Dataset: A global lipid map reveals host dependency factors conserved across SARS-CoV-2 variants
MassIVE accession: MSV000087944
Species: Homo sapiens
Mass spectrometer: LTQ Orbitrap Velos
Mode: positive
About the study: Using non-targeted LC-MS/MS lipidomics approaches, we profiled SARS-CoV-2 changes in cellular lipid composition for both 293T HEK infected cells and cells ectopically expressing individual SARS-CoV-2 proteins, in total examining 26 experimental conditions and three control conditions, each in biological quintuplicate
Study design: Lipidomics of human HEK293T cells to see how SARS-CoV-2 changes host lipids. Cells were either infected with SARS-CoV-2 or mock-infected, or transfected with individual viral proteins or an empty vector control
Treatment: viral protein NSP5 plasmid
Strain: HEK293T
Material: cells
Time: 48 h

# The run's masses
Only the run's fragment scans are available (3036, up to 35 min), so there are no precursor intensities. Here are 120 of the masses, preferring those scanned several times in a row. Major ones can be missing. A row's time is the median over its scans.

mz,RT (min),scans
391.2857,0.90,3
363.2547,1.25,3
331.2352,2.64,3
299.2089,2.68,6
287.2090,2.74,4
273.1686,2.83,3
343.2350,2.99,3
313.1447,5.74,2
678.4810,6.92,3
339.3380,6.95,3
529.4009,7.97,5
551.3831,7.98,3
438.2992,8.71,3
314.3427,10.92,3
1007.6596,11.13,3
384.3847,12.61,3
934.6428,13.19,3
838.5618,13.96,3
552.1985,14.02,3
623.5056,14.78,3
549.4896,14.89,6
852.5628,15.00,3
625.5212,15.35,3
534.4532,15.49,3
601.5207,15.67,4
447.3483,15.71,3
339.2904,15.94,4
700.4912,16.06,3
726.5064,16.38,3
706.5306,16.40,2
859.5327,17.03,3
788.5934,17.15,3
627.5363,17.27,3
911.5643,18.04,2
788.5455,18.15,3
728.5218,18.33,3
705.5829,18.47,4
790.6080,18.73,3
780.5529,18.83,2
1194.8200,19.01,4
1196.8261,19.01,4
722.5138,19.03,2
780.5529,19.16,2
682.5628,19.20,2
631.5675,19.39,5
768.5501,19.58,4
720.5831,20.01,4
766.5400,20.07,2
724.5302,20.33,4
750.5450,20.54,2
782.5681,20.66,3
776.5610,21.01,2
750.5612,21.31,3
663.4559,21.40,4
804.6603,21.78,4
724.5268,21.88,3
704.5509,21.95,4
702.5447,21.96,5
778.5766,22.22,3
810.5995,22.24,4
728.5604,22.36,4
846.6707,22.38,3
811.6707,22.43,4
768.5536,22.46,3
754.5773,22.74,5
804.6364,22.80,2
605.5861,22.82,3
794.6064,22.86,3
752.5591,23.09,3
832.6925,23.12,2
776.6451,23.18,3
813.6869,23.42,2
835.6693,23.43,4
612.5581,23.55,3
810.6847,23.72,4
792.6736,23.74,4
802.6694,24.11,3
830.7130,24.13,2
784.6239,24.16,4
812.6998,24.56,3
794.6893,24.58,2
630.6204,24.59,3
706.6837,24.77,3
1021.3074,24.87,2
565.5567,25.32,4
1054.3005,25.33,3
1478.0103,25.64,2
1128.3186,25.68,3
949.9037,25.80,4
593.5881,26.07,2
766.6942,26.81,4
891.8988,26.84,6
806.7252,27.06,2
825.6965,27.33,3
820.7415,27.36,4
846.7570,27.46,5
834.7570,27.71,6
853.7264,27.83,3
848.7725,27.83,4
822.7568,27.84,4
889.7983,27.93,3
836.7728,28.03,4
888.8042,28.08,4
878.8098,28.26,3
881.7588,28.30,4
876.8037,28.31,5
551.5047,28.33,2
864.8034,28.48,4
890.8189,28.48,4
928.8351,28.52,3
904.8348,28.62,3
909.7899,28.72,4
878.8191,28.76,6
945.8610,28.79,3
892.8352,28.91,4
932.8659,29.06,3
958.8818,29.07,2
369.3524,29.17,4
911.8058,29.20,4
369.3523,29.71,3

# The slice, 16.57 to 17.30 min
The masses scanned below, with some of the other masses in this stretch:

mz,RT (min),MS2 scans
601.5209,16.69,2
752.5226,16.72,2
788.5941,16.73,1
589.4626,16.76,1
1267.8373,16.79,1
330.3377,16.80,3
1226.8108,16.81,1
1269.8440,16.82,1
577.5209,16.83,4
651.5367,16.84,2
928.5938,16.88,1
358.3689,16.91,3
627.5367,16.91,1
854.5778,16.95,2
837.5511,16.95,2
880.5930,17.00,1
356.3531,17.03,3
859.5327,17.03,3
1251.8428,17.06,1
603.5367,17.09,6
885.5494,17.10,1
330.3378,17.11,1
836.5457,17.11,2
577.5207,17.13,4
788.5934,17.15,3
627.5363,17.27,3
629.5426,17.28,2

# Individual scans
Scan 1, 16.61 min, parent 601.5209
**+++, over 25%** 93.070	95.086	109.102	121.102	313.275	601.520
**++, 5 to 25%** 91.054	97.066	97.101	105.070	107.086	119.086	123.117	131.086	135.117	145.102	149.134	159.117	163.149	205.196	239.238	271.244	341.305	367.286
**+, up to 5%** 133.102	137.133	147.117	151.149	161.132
Best ion formula, uncertain: C39H69O4+.
Annotated peaks: 91.054 C7H7+ | 93.070 C7H9+ | 95.086 C7H11+ | 97.066 C6H9O+ | 97.101 C7H13+ | 105.070 C8H9+ | 107.086 C8H11+ | 109.102 C8H13+ | 119.086 C9H11+ | 121.102 C9H13+ | 123.117 C9H15+ | 131.086 C10H11+ | 133.102 C10H13+ | 135.117 C10H15+ | 137.133 C10H17+ | 145.102 C11H13+ | 147.117 C11H15+ | 149.134 C11H17+ | 151.149 C11H19+ | 159.117 C12H15+ | 161.132 C12H17+ | 163.149 C12H19+ | 205.196 C15H25+ | 239.238 C16H31O+ | 271.244 C20H31+ | 313.275 C19H37O3+ | 367.286 C22H39O4+ | 601.520 C39H69O4+ (precursor)

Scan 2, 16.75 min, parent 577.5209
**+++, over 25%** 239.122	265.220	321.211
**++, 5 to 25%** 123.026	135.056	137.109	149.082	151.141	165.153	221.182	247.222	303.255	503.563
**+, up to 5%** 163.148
Best ion formula, uncertain: C37H69O4+. A better scan would help confirm this. Some main peaks are unassigned, so the spectrum may be mixed.

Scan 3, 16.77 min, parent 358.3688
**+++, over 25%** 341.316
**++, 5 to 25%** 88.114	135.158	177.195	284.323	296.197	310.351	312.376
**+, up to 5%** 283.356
Best ion formula, uncertain: C22H48NO2+.

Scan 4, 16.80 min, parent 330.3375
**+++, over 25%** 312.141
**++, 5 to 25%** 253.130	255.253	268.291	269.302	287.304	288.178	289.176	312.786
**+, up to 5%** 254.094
Best ion formula, uncertain: C20H44NO2+. Some main peaks are unassigned, so the spectrum may be mixed.

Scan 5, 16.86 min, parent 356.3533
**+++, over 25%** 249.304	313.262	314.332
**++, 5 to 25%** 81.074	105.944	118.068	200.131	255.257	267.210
Ion C22H46NO2+, likely [M+H]+ of C22H45NO2; structure open.

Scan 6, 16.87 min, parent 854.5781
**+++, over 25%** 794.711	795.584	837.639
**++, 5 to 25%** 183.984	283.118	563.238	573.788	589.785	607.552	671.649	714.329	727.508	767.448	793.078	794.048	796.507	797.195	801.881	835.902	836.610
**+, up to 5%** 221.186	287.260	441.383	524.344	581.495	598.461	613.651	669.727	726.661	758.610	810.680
Best ion formula, uncertain: C43H85NO13P+. A better scan would help confirm this. Some main peaks are unassigned, so the spectrum may be mixed.

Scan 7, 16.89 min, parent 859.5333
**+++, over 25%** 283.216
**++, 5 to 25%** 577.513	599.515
Best ion formula, uncertain: C43H81NaO13P+. A better scan would help confirm this.

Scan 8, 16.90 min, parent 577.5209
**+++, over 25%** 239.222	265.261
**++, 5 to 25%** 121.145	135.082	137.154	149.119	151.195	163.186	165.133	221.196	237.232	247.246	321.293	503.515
Ion formula C37H69O4+; adduct and structure open. A better scan would help confirm this. Some main peaks are unassigned, so the spectrum may be mixed.

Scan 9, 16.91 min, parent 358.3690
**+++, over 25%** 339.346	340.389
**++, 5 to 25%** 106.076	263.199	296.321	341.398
Ion formula C22H48NO2+; adduct and structure open. Some main peaks are unassigned, so the spectrum may be mixed.

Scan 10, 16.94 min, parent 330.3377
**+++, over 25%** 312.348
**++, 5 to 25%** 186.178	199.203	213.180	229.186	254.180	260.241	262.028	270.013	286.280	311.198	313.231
Best ion formula, uncertain: C20H44NO2+. Some main peaks are unassigned, so the spectrum may be mixed.

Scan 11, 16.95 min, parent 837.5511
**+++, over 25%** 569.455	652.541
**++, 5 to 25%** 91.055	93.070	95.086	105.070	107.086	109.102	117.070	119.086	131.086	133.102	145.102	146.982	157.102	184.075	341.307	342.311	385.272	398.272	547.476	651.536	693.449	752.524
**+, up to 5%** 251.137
Best ion formula, uncertain: C46H79NO10P+. The selected precursor is its M+1 isotope peak.

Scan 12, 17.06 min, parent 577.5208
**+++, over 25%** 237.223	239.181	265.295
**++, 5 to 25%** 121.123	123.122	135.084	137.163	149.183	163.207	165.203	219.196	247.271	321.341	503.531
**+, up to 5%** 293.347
Best ion formula, uncertain: C37H69O4+. Some main peaks are unassigned, so the spectrum may be mixed.

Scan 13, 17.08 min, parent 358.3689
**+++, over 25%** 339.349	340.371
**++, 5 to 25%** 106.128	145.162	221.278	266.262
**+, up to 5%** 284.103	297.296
Ion formula C22H48NO2+; adduct and structure open. A better scan would help confirm this.

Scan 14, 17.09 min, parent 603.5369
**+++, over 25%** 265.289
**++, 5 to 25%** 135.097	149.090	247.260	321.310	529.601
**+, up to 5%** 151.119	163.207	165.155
Best ion formula, uncertain: C39H71O4+. A better scan would help confirm this. Estimated probability 0.75.
Annotated peaks: 265.289 C19H37+

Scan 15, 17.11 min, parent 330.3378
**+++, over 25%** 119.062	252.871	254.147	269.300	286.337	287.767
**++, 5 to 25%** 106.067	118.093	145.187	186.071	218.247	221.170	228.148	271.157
Best ion formula, uncertain: C20H44NO2+. Some main peaks are unassigned, so the spectrum may be mixed.

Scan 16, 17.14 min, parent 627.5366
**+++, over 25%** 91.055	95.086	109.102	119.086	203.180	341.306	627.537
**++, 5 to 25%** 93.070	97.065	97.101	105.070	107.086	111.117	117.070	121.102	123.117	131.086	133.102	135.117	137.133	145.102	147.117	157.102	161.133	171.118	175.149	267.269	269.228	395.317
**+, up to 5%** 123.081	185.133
Best ion formula, uncertain: C41H71O4+.
Annotated peaks: 91.055 C7H7+ | 93.070 C7H9+ | 95.086 C7H11+ | 97.065 C6H9O+ | 97.101 C7H13+ | 105.070 C8H9+ | 107.086 C8H11+ | 109.102 C8H13+ | 111.117 C8H15+ | 117.070 C9H9+ | 119.086 C9H11+ | 121.102 C9H13+ | 123.081 C8H11O+ | 123.117 C9H15+ | 131.086 C10H11+ | 133.102 C10H13+ | 135.117 C10H15+ | 137.133 C10H17+ | 145.102 C11H13+ | 147.117 C11H15+ | 157.102 C12H13+ | 161.133 C12H17+ | 171.118 C13H15+ | 175.149 C13H19+ | 185.133 C14H17+ | 203.180 C15H23+ | 267.269 C18H35O+ | 269.228 C20H29+ | 341.306 C21H41O3+ | 395.317 C24H43O4+ | 627.537 C41H71O4+ (precursor)

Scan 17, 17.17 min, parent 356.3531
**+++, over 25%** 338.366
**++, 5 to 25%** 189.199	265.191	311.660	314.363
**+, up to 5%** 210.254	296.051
Ion formula C22H46NO2+; adduct and structure open. Some main peaks are unassigned, so the spectrum may be mixed.

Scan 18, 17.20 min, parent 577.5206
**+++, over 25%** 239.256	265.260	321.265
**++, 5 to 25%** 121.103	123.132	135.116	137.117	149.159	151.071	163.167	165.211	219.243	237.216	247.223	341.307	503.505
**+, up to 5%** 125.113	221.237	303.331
Best ion formula, uncertain: C37H69O4+. Some main peaks are unassigned, so the spectrum may be mixed.

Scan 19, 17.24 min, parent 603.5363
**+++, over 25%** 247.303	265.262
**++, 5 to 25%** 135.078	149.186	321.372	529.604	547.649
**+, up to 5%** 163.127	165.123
Best ion formula, uncertain: C39H71O4+. A better scan would help confirm this. Some main peaks are unassigned, so the spectrum may be mixed.

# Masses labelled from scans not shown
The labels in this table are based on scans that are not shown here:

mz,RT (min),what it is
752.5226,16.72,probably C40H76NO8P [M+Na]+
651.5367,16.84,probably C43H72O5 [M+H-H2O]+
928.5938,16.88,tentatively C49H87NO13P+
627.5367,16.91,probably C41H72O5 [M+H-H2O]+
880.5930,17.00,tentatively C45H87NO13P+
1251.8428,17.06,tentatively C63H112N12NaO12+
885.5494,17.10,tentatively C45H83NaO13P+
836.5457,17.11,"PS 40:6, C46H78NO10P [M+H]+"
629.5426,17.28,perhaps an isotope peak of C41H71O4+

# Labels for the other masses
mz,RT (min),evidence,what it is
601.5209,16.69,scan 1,tentatively C39H69O4+
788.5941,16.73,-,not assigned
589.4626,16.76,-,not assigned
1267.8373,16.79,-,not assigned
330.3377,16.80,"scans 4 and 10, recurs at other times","tentatively C20H44NO2+ (the spectrum may be mixed) (perhaps background, or a peak's tail)"
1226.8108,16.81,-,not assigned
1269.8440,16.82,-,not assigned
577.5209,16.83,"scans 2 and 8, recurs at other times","tentatively C37H69O4+ (the spectrum may be mixed) (perhaps background, or a peak's tail)"
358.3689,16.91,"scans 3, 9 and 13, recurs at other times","tentatively C22H48NO2+ (perhaps background, or a peak's tail)"
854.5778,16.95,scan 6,tentatively C43H85NO13P+ (the spectrum may be mixed)
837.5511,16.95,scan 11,perhaps an isotope peak of C46H79NO10P+
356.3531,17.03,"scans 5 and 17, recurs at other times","probably C22H45NO2 [M+H]+ (perhaps background, or a peak's tail)"
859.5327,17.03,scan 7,tentatively C43H81NaO13P+
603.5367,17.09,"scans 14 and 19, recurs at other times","tentatively C39H71O4+ (perhaps background, or a peak's tail)"
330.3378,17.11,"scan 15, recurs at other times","tentatively C20H44NO2+ (the spectrum may be mixed) (perhaps background, or a peak's tail)"
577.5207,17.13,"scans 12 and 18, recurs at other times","tentatively C37H69O4+ (the spectrum may be mixed) (perhaps background, or a peak's tail)"
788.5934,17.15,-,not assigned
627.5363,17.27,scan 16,tentatively C41H71O4+